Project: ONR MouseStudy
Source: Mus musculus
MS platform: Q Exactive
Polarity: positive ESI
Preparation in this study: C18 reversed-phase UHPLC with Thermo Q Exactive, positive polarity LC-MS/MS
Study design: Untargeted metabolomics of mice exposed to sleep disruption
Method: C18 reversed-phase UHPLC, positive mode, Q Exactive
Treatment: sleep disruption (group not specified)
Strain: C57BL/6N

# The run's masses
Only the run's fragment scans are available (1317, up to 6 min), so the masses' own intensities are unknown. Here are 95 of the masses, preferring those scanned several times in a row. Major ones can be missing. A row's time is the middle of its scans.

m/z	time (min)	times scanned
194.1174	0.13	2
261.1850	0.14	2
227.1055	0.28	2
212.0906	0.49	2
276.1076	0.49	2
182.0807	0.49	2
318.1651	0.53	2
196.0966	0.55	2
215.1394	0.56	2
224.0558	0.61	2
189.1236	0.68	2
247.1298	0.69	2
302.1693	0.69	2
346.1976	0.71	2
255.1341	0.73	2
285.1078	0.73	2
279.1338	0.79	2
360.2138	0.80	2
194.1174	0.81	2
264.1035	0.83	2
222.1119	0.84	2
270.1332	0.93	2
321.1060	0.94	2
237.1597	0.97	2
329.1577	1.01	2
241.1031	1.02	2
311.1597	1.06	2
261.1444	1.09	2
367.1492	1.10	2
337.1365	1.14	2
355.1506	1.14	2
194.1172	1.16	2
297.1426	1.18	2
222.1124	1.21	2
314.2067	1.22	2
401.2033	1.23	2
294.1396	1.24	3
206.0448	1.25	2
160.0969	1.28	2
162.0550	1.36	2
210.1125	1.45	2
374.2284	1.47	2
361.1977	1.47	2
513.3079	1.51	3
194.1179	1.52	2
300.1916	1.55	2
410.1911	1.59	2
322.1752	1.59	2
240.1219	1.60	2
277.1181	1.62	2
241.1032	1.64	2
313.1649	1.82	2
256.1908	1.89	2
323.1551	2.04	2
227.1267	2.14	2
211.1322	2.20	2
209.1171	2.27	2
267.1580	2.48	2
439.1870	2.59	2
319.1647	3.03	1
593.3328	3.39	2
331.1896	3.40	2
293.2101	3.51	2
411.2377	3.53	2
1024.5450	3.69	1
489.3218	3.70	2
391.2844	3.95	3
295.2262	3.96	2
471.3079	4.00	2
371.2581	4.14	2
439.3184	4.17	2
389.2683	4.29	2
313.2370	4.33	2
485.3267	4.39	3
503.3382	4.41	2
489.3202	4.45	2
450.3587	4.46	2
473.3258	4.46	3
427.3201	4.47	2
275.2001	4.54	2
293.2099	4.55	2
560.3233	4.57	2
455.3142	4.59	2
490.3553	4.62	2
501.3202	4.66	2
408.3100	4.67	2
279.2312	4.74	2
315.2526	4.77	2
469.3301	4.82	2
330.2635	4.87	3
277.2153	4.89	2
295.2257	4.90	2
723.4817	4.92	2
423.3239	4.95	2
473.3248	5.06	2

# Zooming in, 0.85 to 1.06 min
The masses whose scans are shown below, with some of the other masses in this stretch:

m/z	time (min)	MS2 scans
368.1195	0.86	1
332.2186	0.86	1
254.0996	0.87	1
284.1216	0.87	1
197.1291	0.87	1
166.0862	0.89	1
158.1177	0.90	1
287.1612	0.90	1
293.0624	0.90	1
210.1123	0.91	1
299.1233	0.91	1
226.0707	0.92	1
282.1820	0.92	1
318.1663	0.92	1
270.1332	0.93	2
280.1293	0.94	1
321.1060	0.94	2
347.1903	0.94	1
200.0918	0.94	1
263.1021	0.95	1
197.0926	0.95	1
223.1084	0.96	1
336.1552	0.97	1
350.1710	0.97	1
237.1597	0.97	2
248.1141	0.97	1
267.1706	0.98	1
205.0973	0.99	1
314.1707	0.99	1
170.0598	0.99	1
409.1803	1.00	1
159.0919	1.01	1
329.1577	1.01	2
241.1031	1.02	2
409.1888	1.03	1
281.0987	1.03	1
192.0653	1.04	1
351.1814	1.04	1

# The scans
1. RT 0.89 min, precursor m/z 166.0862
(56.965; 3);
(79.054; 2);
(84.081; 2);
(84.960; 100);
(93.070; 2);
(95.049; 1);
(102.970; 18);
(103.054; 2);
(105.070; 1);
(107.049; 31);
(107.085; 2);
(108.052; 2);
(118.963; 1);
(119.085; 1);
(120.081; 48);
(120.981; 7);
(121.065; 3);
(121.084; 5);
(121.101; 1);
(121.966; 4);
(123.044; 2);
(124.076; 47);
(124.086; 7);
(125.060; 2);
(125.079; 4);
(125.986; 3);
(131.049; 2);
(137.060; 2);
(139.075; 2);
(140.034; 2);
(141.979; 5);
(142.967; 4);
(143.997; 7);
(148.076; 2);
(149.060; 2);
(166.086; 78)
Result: Ion C9H12NO2+, likely [M+H]+ of C9H11NO2; structure open. Confidence 0.92.
Assigned peaks:
- 166.086 precursor
- 124.076 C7H10NO+ (C2H2O lost)
- 120.081 C8H10N+ (CH2O2 lost)
- 107.049 C7H7O+ (C2H5NO lost)
Candidates for C9H11NO2 [M+H]+, with the chance of each:
- Phenylalanine, NC(Cc1ccccc1)C(=O)O, p=39%
- none of these, p=61%

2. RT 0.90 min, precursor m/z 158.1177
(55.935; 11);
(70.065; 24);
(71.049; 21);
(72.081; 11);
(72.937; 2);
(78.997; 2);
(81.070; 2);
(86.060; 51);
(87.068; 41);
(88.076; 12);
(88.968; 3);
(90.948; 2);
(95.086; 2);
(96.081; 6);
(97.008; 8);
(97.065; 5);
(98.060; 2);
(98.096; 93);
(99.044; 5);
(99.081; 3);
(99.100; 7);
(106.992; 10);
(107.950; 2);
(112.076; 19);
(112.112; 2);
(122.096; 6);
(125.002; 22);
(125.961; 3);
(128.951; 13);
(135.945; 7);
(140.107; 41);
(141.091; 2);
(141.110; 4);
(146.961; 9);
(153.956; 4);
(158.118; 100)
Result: Ion C8H16NO2+, likely [M+H]+ of C8H15NO2; structure open. Confidence 0.75.
Assigned peaks:
- 158.118 precursor
- 140.107 C8H14NO+ (H2O lost)
- 122.096 C8H12N+ (2 H2O lost)
- 112.076 C6H10NO+ (C2H6O lost)
- 99.044 C5H7O2+ (C3H9N lost)
- 98.096 C6H12N+ (C2H4O2 lost)
- 97.065 C6H9O+ (C2H7NO lost)
- 96.081 C6H10N+ (C2H6O2 lost)
- 88.076 C4H10NO+ (C4H6O lost)
- 86.060 C4H8NO+ (C4H8O lost)
- 72.081 C4H10N+ (C4H6O2 lost)
- 71.049 C4H7O+ (C4H9NO lost)
- 70.065 C4H8N+ (C4H8O2 lost)

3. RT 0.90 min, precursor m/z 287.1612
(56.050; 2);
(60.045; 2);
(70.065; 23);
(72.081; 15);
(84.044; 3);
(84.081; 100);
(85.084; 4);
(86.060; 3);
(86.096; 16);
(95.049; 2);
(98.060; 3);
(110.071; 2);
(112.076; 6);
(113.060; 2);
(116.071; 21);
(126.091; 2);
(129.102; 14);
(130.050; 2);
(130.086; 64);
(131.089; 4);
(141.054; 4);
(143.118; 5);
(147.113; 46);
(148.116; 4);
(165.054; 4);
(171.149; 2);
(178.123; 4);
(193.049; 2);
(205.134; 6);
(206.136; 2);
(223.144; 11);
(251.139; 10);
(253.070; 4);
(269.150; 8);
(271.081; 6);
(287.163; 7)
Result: Ion C13H23N2O5+, likely [M+H]+ of C13H22N2O5; structure open. Confidence 0.74. Class: Carboxylic acids and derivatives.
Assigned peaks:
- 287.163 precursor
- 269.150 C13H21N2O4+ (H2O lost)
- 251.139 C13H19N2O3+ (2 H2O lost)
- 223.144 C12H19N2O2+ (CH2O2 + H2O lost)
- 205.134 C12H17N2O+
- 147.113 C6H15N2O2+ (C7H8O3 lost)
- 143.118 C7H15N2O+ (C6H8O4 lost)
- 130.086 C6H12NO2+ (C7H11NO3 lost)
- 129.102 C6H13N2O+ (C7H10O4 lost)
- 116.071 C5H10NO2+ (C8H13NO3 lost)
- 112.076 C6H10NO+ (C7H13NO4 lost)
- 86.096 C5H12N+
- 84.081 C5H10N+
- 72.081 C4H10N+
- 70.065 C4H8N+

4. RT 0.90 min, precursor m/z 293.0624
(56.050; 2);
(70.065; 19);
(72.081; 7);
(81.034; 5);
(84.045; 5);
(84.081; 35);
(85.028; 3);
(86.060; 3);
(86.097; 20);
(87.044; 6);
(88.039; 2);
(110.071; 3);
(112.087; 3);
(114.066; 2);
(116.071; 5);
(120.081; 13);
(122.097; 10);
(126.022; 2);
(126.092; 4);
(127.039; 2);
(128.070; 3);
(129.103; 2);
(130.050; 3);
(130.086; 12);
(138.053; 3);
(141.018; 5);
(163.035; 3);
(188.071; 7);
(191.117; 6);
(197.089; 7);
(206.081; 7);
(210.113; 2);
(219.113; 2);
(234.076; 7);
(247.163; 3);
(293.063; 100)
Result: By mass alone: 130.050 C5H8NO3+, 88.039 C3H6NO2+, 87.044 C4H7O2+, 86.097 C5H12N+, 86.060 C4H8NO+, 85.028 C4H5O2+, 84.081 C5H10N+, 84.045 C4H6NO+, 81.034 C5H5O+, 72.081 C4H10N+, 70.065 C4H8N+, 56.050 C3H6N+. Commonly read as 86.097 (leucine or isoleucine immonium), 84.081 (lysine or pipecolate immonium), 70.065 (proline immonium), though other structures fit.

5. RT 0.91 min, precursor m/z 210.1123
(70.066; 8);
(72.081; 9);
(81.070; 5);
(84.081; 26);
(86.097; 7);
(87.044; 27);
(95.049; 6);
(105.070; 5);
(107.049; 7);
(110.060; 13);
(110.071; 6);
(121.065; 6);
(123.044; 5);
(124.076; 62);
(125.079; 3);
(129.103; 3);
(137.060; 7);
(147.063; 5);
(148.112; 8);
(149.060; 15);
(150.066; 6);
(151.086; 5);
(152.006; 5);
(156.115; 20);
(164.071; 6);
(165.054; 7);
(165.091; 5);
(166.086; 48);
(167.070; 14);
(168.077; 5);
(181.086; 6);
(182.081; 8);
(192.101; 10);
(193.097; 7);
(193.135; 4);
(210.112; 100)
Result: Ion C11H16NO3+, likely [M+H]+ of C11H15NO3; structure open. Confidence 0.82.
Assigned peaks:
- 210.112 precursor
- 182.081 C9H12NO3+ (C2H4 lost)
- 181.086 C10H13O3+ (CH3N lost)
- 167.070 C9H11O3+ (C2H5N lost)
- 166.086 C9H12NO2+ (C2H4O lost)
- 165.091 C10H13O2+ (CH3NO lost)
- 165.054 C9H9O3+ (C2H7N lost)
- 164.071 C9H10NO2+ (C2H6O lost)
- 149.060 C9H9O2+ (C2H7NO lost)
- 148.112 C10H14N+ (CH2O3 lost)
- 137.060 C8H9O2+ (C3H7NO lost)
- 124.076 C7H10NO+ (C4H6O2 lost)
- 123.044 C7H7O2+ (C4H9NO lost)
- 121.065 C8H9O+ (C3H7NO2 lost)
- 110.060 C6H8NO+ (C5H8O2 lost)
- 107.049 C7H7O+ (C4H9NO2 lost)
- 105.070 C8H9+ (C3H7NO3 lost)
- 95.049 C6H7O+ (C5H9NO2 lost)
- 87.044 C4H7O2+ (C7H9NO lost)
- 86.097 C5H12N+ (C6H4O3 lost)
- 84.081 C5H10N+ (C6H6O3 lost)
- 81.070 C6H9+ (C5H7NO3 lost)
- 72.081 C4H10N+ (C7H6O3 lost)
- 70.066 C4H8N+ (C7H8O3 lost)

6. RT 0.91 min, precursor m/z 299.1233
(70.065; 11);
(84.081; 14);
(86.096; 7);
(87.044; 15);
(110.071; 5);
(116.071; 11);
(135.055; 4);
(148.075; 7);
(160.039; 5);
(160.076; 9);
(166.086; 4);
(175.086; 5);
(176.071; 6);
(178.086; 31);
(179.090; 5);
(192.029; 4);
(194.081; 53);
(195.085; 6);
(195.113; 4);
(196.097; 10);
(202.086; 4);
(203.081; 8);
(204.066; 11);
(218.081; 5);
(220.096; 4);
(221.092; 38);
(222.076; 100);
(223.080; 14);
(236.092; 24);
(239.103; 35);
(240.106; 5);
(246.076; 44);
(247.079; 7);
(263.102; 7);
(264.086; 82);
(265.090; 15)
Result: Ion formula C13H19N2O6+; adduct and structure open. A better scan would help confirm this. Confidence 0.95.
Assigned peaks:
- 264.086 C13H14NO5+ (H2O + NH3 lost)
- 263.102 C13H15N2O4+ (2 H2O lost)
- 246.076 C13H12NO4+ (2 H2O + NH3 lost)
- 239.103 C11H15N2O4+ (C2H4O2 lost)
- 236.092 C12H14NO4+ (CH5NO2 lost)
- 222.076 C11H12NO4+ (C2H7NO2 lost)
- 221.092 C11H13N2O3+ (C2H6O3 lost)
- 220.096 C12H14NO3+ (CH5NO3 lost)
- 218.081 C12H12NO3+
- 204.066 C11H10NO3+
- 203.081 C11H11N2O2+
- 202.086 C12H12NO2+
- 196.097 C10H14NO3+ (C3H5NO3 lost)
- 195.113 C10H15N2O2+ (C3H4O4 lost)
- 194.081 C10H12NO3+ (C3H7NO3 lost)
- 178.086 C10H12NO2+ (C3H7NO4 lost)
- 176.071 C10H10NO2+ (C3H9NO4 lost)
- 175.086 C10H11N2O+ (C3H8O5 lost)
- 166.086 C9H12NO2+ (C4H7NO4 lost)
- 160.076 C10H10NO+ (C3H9NO5 lost)
- 160.039 C9H6NO2+
- 148.075 C9H10NO+ (C4H9NO5 lost)
- 135.055 C7H7N2O+ (C6H12O5 lost)
- 116.071 C5H10NO2+ (C8H9NO4 lost)
- 87.044 C4H7O2+
- 86.096 C5H12N+
- 84.081 C5H10N+
- 70.065 C4H8N+

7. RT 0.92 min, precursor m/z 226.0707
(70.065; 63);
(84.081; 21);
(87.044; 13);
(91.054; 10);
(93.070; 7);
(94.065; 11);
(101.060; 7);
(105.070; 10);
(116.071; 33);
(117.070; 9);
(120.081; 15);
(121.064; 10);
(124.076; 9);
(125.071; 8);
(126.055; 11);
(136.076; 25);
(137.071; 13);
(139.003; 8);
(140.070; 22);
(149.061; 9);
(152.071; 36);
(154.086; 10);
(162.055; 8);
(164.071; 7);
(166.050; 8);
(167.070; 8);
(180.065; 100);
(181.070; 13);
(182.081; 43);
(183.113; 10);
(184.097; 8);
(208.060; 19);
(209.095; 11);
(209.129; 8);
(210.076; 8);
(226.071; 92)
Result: Ion C10H12NO5+, likely [M+H]+ of C10H11NO5; structure open. Confidence 0.83.
Assigned peaks:
- 226.071 precursor
- 208.060 C10H10NO4+ (H2O lost)
- 182.081 C9H12NO3+ (CO2 lost)
- 180.065 C9H10NO3+ (CH2O2 lost)
- 167.070 C9H11O3+ (CHNO2 lost)
- 166.050 C8H8NO3+ (C2H4O2 lost)
- 164.071 C9H10NO2+ (CH2O3 lost)
- 162.055 C9H8NO2+ (CH2O2 + H2O lost)
- 154.086 C8H12NO2+ (C2O3 lost)
- 152.071 C8H10NO2+ (C2H2O3 lost)
- 149.061 C9H9O2+ (CH3NO3 lost)
- 140.070 C7H10NO2+ (C3H2O3 lost)
- 136.076 C8H10NO+ (C2H2O4 lost)
- 126.055 C6H8NO2+ (C4H4O3 lost)
- 124.076 C7H10NO+ (C3H2O4 lost)
- 121.064 C8H9O+ (C2H3NO4 lost)
- 120.081 C8H10N+ (C2H2O5 lost)
- 117.070 C9H9+ (CH3NO5 lost)
- 105.070 C8H9+ (C2H3NO5 lost)
- 101.060 C5H9O2+ (C5H3NO3 lost)
- 94.065 C6H8N+ (C4H4O5 lost)
- 93.070 C7H9+ (C3H3NO5 lost)
- 91.054 C7H7+ (C3H5NO5 lost)
- 87.044 C4H7O2+ (C6H5NO3 lost)
- 70.065 C4H8N+ (C6H4O5 lost)

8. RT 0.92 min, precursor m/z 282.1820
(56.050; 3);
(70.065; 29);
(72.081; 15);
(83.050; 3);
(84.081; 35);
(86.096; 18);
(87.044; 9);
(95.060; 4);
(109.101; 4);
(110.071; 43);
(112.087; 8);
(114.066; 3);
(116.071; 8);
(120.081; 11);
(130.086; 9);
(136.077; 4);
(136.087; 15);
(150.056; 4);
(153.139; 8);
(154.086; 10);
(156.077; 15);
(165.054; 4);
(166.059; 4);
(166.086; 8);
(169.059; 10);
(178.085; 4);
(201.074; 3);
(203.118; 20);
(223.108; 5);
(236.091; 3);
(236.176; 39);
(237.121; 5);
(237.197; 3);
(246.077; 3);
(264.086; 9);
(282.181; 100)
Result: Ion C14H24N3O3+, likely [M+H]+ of C14H23N3O3; structure open. Confidence 0.83. Class: Carboxylic acids and derivatives.
Assigned peaks:
- 282.181 precursor
- 236.176 C13H22N3O+ (CH2O2 lost)
- 223.108 C11H15N2O3+ (C3H9N lost)
- 203.118 C12H15N2O+
- 178.085 C10H12NO2+ (C4H12N2O lost)
- 166.086 C9H12NO2+ (C5H12N2O lost)
- 165.054 C9H9O3+ (C5H15N3 lost)
- 156.077 C6H10N3O2+ (C8H14O lost)
- 154.086 C8H12NO2+ (C6H12N2O lost)
- 153.139 C9H17N2+ (C5H7NO3 lost)
- 150.056 C8H8NO2+ (C6H16N2O lost)
- 136.087 C7H10N3+ (C7H14O3 lost)
- 130.086 C6H12NO2+ (C8H12N2O lost)
- 120.081 C8H10N+ (C6H14N2O3 lost)
- 116.071 C5H10NO2+ (C9H14N2O lost)
- 114.066 C4H8N3O+ (C10H16O2 lost)
- 112.087 C5H10N3+ (C9H14O3 lost)
- 110.071 C5H8N3+ (C9H16O3 lost)
- 109.101 C8H13+ (C6H11N3O3 lost)
- 95.060 C5H7N2+ (C9H17NO3 lost)
- 87.044 C4H7O2+ (C10H17N3O lost)
- 86.096 C5H12N+ (C9H12N2O3 lost)
- 84.081 C5H10N+ (C9H14N2O3 lost)
- 83.050 C5H7O+ (C9H17N3O2 lost)
- 72.081 C4H10N+
- 70.065 C4H8N+
- 56.050 C3H6N+
Candidates for C14H23N3O3 [M+H]+, with the chance of each:
- His-C8:0, CCCCCCCC(=O)NC(Cc1ncc[nH]1)C(=O)O, p=15%
- 3-(1H-imidazol-5-yl)-2-(octanoylamino)propanoic acid, CCCCCCCC(=O)NC(Cc1cnc[nH]1)C(=O)O, p=5%
- none of these, p=80%

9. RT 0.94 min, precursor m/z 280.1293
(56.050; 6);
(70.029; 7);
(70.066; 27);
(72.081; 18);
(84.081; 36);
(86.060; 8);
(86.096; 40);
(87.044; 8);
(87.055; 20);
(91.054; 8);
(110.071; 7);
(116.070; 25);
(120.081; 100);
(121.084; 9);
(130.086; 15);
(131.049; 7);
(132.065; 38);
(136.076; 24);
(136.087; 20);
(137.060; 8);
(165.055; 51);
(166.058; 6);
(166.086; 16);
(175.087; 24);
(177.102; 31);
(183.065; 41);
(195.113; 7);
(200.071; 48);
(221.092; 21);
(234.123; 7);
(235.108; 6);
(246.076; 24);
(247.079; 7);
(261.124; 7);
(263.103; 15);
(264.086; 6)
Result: [M+H]+ of C13H17N3O4; a weak lead is asparaginyl-phenylalanine, NC(=O)CC(N)C(=O)NC(Cc1ccccc1)C(=O)O or something close to it. Confidence 0.55. Class: Carboxylic acids and derivatives.
Assigned peaks:
- 263.103 C13H15N2O4+ (NH3 lost)
- 235.108 C12H15N2O3+ (CH3NO lost)
- 234.123 C12H16N3O2+ (CH2O2 lost)
- 221.092 C11H13N2O3+ (C2H5NO lost)
- 200.071 C12H10NO2+
- 195.113 C10H15N2O2+ (C3H3NO2 lost)
- 183.065 C9H11O4+ (C4H7N3 lost)
- 177.102 C10H13N2O+ (C3H5NO3 lost)
- 175.087 C10H11N2O+ (C3H7NO3 lost)
- 166.086 C9H12NO2+ (C4H6N2O2 lost)
- 165.055 C9H9O3+ (C4H9N3O lost)
- 137.060 C8H9O2+ (C5H9N3O2 lost)
- 136.087 C7H10N3+ (C6H8O4 lost)
- 136.076 C8H10NO+ (C5H8N2O3 lost)
- 132.065 C5H10NO3+ (C8H8N2O lost)
- 131.049 C9H7O+ (C4H11N3O3 lost)
- 130.086 C6H12NO2+ (C7H6N2O2 lost)
- 120.081 C8H10N+ (C5H8N2O4 lost)
- 116.070 C5H10NO2+ (C8H8N2O2 lost)
- 110.071 C5H8N3+ (C8H10O4 lost)
- 91.054 C7H7+ (C6H11N3O4 lost)
- 87.055 C3H7N2O+ (C10H11NO3 lost)
- 87.044 C4H7O2+ (C9H11N3O2 lost)
- 86.096 C5H12N+ (C8H6N2O4 lost)
- 86.060 C4H8NO+ (C9H10N2O3 lost)
- 84.081 C5H10N+ (C8H8N2O4 lost)
- 72.081 C4H10N+
- 70.066 C4H8N+
- 70.029 C3H4NO+
- 56.050 C3H6N+

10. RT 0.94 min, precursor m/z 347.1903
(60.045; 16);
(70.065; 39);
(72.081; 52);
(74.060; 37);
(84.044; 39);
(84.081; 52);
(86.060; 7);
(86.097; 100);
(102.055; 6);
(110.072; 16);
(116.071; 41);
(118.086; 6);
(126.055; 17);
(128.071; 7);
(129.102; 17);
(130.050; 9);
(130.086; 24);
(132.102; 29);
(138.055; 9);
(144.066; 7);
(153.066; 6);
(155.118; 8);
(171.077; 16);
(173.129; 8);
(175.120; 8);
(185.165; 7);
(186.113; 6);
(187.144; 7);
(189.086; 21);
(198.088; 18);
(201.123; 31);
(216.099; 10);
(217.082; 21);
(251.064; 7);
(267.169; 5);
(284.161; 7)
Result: Ion C14H27N4O6+, likely [M+H]+ of C14H26N4O6; structure open. Confidence 0.86.
Assigned peaks:
- 284.161 C13H22N3O4+ (CH5NO2 lost)
- 217.082 C8H13N2O5+ (C6H14N2O lost)
- 201.123 C9H17N2O3+ (C5H10N2O3 lost)
- 198.088 C8H12N3O3+ (C6H15NO3 lost)
- 189.086 C7H13N2O4+ (C7H14N2O2 lost)
- 187.144 C9H19N2O2+ (C5H8N2O4 lost)
- 186.113 C9H16NO3+ (C5H11N3O3 lost)
- 185.165 C10H21N2O+ (C4H6N2O5 lost)
- 175.120 C6H15N4O2+ (C8H12O4 lost)
- 173.129 C8H17N2O2+ (C6H10N2O4 lost)
- 171.077 C7H11N2O3+ (C7H16N2O3 lost)
- 155.118 C8H15N2O+ (C6H12N2O5 lost)
- 153.066 C7H9N2O2+ (C7H18N2O4 lost)
- 144.066 C6H10NO3+
- 138.055 C7H8NO2+
- 132.102 C6H14NO2+
- 130.086 C6H12NO2+
- 130.050 C5H8NO3+
- 129.102 C6H13N2O+
- 128.071 C6H10NO2+
- 126.055 C6H8NO2+
- 118.086 C5H12NO2+
- 116.071 C5H10NO2+
- 110.072 C5H8N3+
- 102.055 C4H8NO2+
- 86.097 C5H12N+
- 86.060 C4H8NO+
- 84.081 C5H10N+
- 84.044 C4H6NO+
- 74.060 C3H8NO+
- 72.081 C4H10N+
- 70.065 C4H8N+
- 60.045 C2H6NO+

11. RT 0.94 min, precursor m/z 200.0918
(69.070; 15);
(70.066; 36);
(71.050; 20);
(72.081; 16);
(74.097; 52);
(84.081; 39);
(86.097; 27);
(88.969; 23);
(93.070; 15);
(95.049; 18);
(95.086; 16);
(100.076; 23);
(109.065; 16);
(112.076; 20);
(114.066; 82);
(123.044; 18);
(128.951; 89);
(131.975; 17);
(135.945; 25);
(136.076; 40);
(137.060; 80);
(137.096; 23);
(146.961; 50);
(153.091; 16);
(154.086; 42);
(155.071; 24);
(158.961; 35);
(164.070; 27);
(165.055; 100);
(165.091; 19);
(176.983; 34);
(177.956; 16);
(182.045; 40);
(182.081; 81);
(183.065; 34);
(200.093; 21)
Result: Ion formula C9H14NO4+; adduct and structure open. Confidence 0.99.
Assigned peaks:
- 200.093 precursor
- 183.065 C9H11O4+ (NH3 lost)
- 182.081 C9H12NO3+ (H2O lost)
- 165.055 C9H9O3+ (H2O + NH3 lost)
- 164.070 C9H10NO2+ (2 H2O lost)
- 155.071 C8H11O3+ (CH3NO lost)
- 154.086 C8H12NO2+ (CH2O2 lost)
- 137.060 C8H9O2+ (CH5NO2 lost)
- 136.076 C8H10NO+ (CH2O2 + H2O lost)
- 123.044 C7H7O2+ (C2H7NO2 lost)
- 112.076 C6H10NO+ (C3H4O3 lost)
- 109.065 C7H9O+ (C2H5NO3 lost)
- 100.076 C5H10NO+ (C4H4O3 lost)
- 95.086 C7H11+ (C2H3NO4 lost)
- 95.049 C6H7O+ (C3H7NO3 lost)
- 93.070 C7H9+ (C2H5NO4 lost)
- 86.097 C5H12N+ (C4H2O4 lost)
- 84.081 C5H10N+ (C4H4O4 lost)
- 72.081 C4H10N+ (C5H4O4 lost)
- 71.050 C4H7O+ (C5H7NO3 lost)
- 70.066 C4H8N+ (C5H6O4 lost)
- 69.070 C5H9+ (C4H5NO4 lost)

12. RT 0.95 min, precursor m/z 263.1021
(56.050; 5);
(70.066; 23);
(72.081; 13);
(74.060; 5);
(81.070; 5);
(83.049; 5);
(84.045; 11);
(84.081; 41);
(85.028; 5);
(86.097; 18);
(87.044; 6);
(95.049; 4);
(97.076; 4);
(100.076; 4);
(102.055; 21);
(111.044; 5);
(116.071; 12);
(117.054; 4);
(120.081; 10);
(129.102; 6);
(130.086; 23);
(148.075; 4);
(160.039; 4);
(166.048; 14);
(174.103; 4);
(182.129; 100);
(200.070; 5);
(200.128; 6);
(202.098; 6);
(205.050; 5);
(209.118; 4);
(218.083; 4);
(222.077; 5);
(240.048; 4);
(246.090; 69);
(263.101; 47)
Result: Comes out with scan 9, and together they fit one molecule, C13H17N3O4, as [M+H]+ there and [M+H-NH3]+ here. So this ion is probably C13H15N2O4+.

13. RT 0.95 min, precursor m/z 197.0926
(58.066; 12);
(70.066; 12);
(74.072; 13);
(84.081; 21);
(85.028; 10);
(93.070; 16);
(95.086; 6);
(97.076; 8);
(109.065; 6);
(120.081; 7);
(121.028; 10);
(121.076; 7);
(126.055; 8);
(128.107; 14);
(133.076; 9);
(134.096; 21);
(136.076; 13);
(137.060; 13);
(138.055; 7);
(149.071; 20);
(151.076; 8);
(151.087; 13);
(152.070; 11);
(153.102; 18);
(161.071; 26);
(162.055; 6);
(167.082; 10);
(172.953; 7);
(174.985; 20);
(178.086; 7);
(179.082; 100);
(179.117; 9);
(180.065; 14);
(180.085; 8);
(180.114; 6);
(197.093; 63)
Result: Ion formula C9H13N2O3+; adduct and structure open. A better scan would help confirm this. Confidence 0.97.
Assigned peaks:
- 197.093 precursor
- 180.065 C9H10NO3+ (NH3 lost)
- 179.082 C9H11N2O2+ (H2O lost)
- 167.082 C8H11N2O2+ (CH2O lost)
- 162.055 C9H8NO2+ (H2O + NH3 lost)
- 161.071 C9H9N2O+ (2 H2O lost)
- 153.102 C8H13N2O+ (CO2 lost)
- 152.070 C8H10NO2+ (CH3NO lost)
- 151.087 C8H11N2O+ (CH2O2 lost)
- 149.071 C8H9N2O+ (CH4O2 lost)
- 138.055 C7H8NO2+ (C2H5NO lost)
- 137.060 C8H9O2+ (CH4N2O lost)
- 136.076 C8H10NO+ (CH3NO2 lost)
- 133.076 C8H9N2+ (CH2O2 + H2O lost)
- 126.055 C6H8NO2+ (C3H5NO lost)
- 121.076 C7H9N2+ (C2H4O3 lost)
- 121.028 C7H5O2+ (C2H8N2O lost)
- 120.081 C8H10N+ (CH3NO3 lost)
- 109.065 C7H9O+ (C2H4N2O2 lost)
- 97.076 C5H9N2+ (C4H4O3 lost)
- 95.086 C7H11+ (C2H2N2O3 lost)
- 93.070 C7H9+ (C2H4N2O3 lost)
- 85.028 C4H5O2+ (C5H8N2O lost)
- 84.081 C5H10N+ (C4H3NO3 lost)
- 70.066 C4H8N+ (C5H5NO3 lost)
- 58.066 C3H8N+ (C6H5NO3 lost)

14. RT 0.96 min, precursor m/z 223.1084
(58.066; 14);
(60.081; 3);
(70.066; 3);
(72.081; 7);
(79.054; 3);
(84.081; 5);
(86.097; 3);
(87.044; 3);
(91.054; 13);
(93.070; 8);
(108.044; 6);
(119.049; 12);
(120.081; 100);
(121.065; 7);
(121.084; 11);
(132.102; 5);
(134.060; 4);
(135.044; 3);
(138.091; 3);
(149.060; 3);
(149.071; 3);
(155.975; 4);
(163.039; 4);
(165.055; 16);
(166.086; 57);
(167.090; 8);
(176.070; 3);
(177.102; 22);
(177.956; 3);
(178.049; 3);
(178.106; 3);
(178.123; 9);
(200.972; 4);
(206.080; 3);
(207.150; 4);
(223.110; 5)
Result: C11H14N2O3, seen as [M+H]+. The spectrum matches Glycyl-L-phenylalanine, NCC(=O)NC(Cc1ccccc1)C(=O)O (MSI level 2). Class: Organic acids and derivatives > Carboxylic acids and derivatives.
Assigned peaks:
- 223.110 precursor
- 206.080 C11H12NO3+ (NH3 lost)
- 178.049 C9H8NO3+ (C2H7N lost)
- 177.102 C10H13N2O+ (CH2O2 lost)
- 176.070 C10H10NO2+ (CH5NO lost)
- 166.086 C9H12NO2+ (*NC(Cc1ccccc1)C(=O)O)
- 165.055 C9H9O3+ (C2H6N2 lost)
- 163.039 C9H7O3+ (C2H8N2 lost)
- 149.060 C9H9O2+ (*C(Cc1ccccc1)C(=O)O)
- 138.091 C8H12NO+ (C3H3NO2 lost)
- 135.044 C8H7O2+ (C3H8N2O lost)
- 134.060 C8H8NO+ (C3H7NO2 lost)
- 121.065 C8H9O+ (C3H6N2O2 lost)
- 120.081 C8H10N+ phenylalanine immonium
- 119.049 C8H7O+ (C3H8N2O2 lost)
- 108.044 C6H6NO+ (C5H9NO2 lost)
- 93.070 C7H9+ (*Cc1ccccc1)
- 91.054 C7H7+ benzyl/tropylium
- 87.044 C4H7O2+ (C7H8N2O lost)
- 86.097 C5H12N+ (C6H3NO3 lost)
- 84.081 C5H10N+ (C6H5NO3 lost)
- 79.054 C6H7+ (*c1ccccc1)
- 72.081 C4H10N+ (C7H5NO3 lost)
- 70.066 C4H8N+ (C7H7NO3 lost)
- 60.081 C3H10N+ (C8H5NO3 lost)
- 58.066 C3H8N+ (C8H7NO3 lost)

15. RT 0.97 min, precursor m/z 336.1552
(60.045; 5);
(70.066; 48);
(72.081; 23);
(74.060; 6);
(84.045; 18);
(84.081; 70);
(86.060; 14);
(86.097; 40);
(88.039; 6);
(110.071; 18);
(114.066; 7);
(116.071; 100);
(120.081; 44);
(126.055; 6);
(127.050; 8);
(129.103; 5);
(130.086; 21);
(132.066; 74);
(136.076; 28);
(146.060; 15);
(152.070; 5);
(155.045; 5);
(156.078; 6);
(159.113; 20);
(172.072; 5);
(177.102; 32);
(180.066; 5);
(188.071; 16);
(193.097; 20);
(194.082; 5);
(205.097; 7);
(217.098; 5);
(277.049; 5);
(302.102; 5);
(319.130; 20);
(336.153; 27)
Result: Ion C16H22N3O5+, likely [M+H]+ of C16H21N3O5; structure open. Confidence 0.83. Class: Carboxylic acids and derivatives.
Assigned peaks:
- 336.153 precursor
- 319.130 C16H19N2O5+ (NH3 lost)
- 217.098 C12H13N2O2+ (C4H9NO3 lost)
- 205.097 C11H13N2O2+ (C5H9NO3 lost)
- 194.082 C10H12NO3+ (C6H10N2O2 lost)
- 193.097 C10H13N2O2+ (C6H9NO3 lost)
- 188.071 C11H10NO2+ (C5H12N2O3 lost)
- 180.066 C9H10NO3+ (C7H12N2O2 lost)
- 177.102 C10H13N2O+ (C6H9NO4 lost)
- 172.072 C6H10N3O3+ (C10H12O2 lost)
- 159.113 C7H15N2O2+ (C9H7NO3 lost)
- 155.045 C6H7N2O3+ (C10H15NO2 lost)
- 152.070 C8H10NO2+ (C8H12N2O3 lost)
- 146.060 C9H8NO+ (C7H14N2O4 lost)
- 136.076 C8H10NO+
- 132.066 C5H10NO3+
- 130.086 C6H12NO2+
- 129.103 C6H13N2O+
- 127.050 C5H7N2O2+
- 126.055 C6H8NO2+
- 120.081 C8H10N+
- 116.071 C5H10NO2+
- 114.066 C4H8N3O+
- 110.071 C5H8N3+
- 88.039 C3H6NO2+
- 86.097 C5H12N+
- 86.060 C4H8NO+
- 84.081 C5H10N+
- 84.045 C4H6NO+
- 74.060 C3H8NO+
- 72.081 C4H10N+
- 70.066 C4H8N+
- 60.045 C2H6NO+
Candidates for C16H21N3O5 [M+H]+, with the chance of each:
- Gly-Tyr-Pro, NCC(=O)NC(Cc1ccc(O)cc1)C(=O)N1CCCC1C(=O)O, p=14%
- none of these, p=86%

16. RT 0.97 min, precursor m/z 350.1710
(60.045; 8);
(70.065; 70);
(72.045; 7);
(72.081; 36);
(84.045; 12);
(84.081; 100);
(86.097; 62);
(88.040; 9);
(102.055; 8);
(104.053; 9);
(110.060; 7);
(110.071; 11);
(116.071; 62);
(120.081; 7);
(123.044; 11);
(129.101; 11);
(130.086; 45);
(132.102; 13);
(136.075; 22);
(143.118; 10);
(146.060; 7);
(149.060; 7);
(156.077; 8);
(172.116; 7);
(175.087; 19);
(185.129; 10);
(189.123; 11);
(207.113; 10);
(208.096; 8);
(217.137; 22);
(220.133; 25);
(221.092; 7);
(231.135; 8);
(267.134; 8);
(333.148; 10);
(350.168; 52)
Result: Tentative formulas, best first: C17H24N3O5+ 0.82. If right, neutral C17H23N3O5, [M+H]+. Under C17H24N3O5+: fragment formulas: 267.134 C13H19N2O4+, 231.135 C10H19N2O4+, 221.092 C11H13N2O3+, 220.133 C13H18NO2+, 208.096 C11H14NO3+, 207.113 C11H15N2O2+, 189.123 C8H17N2O3+, 185.129 C9H17N2O2+, 175.087 C10H11N2O+, 156.077 C6H10N3O2+, 149.060 C9H9O2+, 146.060 C9H8NO+, 143.118 C7H15N2O+, 136.075 C8H10NO+, 132.102 C6H14NO2+, 130.086 C6H12NO2+, 129.101 C6H13N2O+, 123.044 C7H7O2+, 120.081 C8H10N+, 116.071 C5H10NO2+, 110.071 C5H8N3+, 110.060 C6H8NO+, 102.055 C4H8NO2+, 88.040 C3H6NO2+, 86.097 C5H12N+, 84.081 C5H10N+, 84.045 C4H6NO+, 72.081 C4H10N+, 72.045 C3H6NO+, 70.065 C4H8N+, 60.045 C2H6NO+.

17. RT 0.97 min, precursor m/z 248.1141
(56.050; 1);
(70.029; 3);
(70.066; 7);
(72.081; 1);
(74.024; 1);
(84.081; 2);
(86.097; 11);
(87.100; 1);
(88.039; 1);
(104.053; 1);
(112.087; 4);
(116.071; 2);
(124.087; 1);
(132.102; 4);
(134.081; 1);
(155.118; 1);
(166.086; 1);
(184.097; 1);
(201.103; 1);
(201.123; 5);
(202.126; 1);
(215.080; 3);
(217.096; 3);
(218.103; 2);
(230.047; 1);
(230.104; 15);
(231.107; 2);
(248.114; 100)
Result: Ion formula probably C10H18NO6+. A better scan would help confirm this.

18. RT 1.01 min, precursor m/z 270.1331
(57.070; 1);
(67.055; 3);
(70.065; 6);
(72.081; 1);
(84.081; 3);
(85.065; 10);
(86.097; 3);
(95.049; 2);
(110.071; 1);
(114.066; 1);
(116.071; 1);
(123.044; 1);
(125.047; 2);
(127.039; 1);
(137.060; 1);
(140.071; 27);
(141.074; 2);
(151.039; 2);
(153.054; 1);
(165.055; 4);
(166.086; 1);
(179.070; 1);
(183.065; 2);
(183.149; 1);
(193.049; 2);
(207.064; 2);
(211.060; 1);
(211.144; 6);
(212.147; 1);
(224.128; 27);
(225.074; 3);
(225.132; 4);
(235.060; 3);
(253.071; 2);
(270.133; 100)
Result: Ion C13H20NO5+, likely [M+H]+ of C13H19NO5; structure open. A better scan would help confirm this. Confidence 0.72.
Assigned peaks:
- 270.133 precursor
- 224.128 C12H18NO3+ (CH2O2 lost)
- 207.064 C11H11O4+
- 193.049 C10H9O4+
- 183.065 C9H11O4+ (C4H9NO lost)
- 179.070 C10H11O3+ (C3H9NO2 lost)
- 165.055 C9H9O3+ (C4H11NO2 lost)
- 151.039 C8H7O3+ (C5H13NO2 lost)
- 140.071 C7H10NO2+ (C6H10O3 lost)
- 116.071 C5H10NO2+ (C8H10O3 lost)
- 95.049 C6H7O+ (C7H13NO4 lost)
- 86.097 C5H12N+ (C8H8O5 lost)
- 85.065 C5H9O+ (C8H11NO4 lost)
- 84.081 C5H10N+ (C8H10O5 lost)
- 70.065 C4H8N+
- 67.055 C5H7+

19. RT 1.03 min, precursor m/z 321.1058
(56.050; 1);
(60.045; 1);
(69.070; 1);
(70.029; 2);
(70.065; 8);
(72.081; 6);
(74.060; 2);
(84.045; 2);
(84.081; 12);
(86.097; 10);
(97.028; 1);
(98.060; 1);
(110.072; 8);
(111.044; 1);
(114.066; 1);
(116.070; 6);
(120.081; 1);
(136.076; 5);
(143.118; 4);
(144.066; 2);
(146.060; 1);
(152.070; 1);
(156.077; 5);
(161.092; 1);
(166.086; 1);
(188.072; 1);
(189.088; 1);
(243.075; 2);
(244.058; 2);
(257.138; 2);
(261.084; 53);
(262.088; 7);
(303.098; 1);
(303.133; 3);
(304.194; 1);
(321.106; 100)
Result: Ion formula probably C13H18N2NaO6+. Another ion of the same compound would help confirm this. Confidence 0.87.
Assigned peaks:
- 321.106 precursor
- 261.084 C11H14N2NaO4+ (C2H4O2 lost)
- 143.118 C7H15N2O+ (C6H3NaO5 lost)
- 136.076 C8H10NO+ (C5H8NNaO5 lost)
- 116.070 C5H10NO2+
- 86.097 C5H12N+
- 84.081 C5H10N+
- 72.081 C4H10N+
- 70.065 C4H8N+

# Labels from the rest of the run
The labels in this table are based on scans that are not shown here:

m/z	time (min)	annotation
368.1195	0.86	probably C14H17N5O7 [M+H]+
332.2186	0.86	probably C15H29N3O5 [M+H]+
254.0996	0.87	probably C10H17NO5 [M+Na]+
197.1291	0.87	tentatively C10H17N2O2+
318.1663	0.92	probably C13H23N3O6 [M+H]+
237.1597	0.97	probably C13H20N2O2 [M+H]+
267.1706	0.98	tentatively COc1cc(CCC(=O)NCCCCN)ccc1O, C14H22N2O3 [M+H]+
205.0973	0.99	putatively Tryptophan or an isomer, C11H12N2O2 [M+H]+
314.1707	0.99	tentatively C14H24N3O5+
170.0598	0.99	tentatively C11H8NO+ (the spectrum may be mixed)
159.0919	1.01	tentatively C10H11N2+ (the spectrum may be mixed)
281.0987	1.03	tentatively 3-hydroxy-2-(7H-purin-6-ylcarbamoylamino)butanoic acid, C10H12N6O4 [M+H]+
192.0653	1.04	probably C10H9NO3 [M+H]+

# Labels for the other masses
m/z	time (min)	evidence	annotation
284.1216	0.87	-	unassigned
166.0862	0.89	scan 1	probably C9H11NO2 [M+H]+
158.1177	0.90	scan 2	probably C8H15NO2 [M+H]+
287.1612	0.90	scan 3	probably C13H22N2O5 [M+H]+
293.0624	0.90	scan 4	unassigned
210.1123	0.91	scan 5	probably C11H15NO3 [M+H]+
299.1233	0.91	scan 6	probably C13H19N2O6+
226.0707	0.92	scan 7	probably C10H11NO5 [M+H]+
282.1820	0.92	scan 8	probably C14H23N3O3 [M+H]+
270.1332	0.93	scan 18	probably C13H19NO5 [M+H]+
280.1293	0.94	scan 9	tentatively asparaginyl-phenylalanine or an isomer, C13H17N3O4 [M+H]+
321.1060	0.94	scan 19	tentatively C13H18N2NaO6+
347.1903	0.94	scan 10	probably C14H26N4O6 [M+H]+
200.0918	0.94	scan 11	C9H14NO4+
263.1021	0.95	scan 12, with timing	probably [M+H-NH3]+ of the molecule that gives 280.1293 (tentatively asparaginyl-phenylalanine or an isomer)
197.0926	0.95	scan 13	probably C9H13N2O3+
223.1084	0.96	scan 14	putatively Glycyl-L-phenylalanine, C11H14N2O3 [M+H]+
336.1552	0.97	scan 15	probably C16H21N3O5 [M+H]+
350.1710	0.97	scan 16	unassigned
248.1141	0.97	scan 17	tentatively C10H18NO6+
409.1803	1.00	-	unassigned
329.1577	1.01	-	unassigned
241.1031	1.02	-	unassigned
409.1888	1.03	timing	probably [2M+H]+ of the molecule that gives 205.0973 (putatively Tryptophan or an isomer)
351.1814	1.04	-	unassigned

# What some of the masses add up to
- At 0.94 min, 2 masses probably come from one molecule, tentatively asparaginyl-phenylalanine or an isomer (C13H17N3O4): 280.1293 [M+H]+ and 263.1021 [M+H-NH3]+.
- At 0.99 min, 2 masses probably come from one molecule, putatively Tryptophan or an isomer (C11H12N2O2): 205.0973 [M+H]+ and 409.1888 [2M+H]+.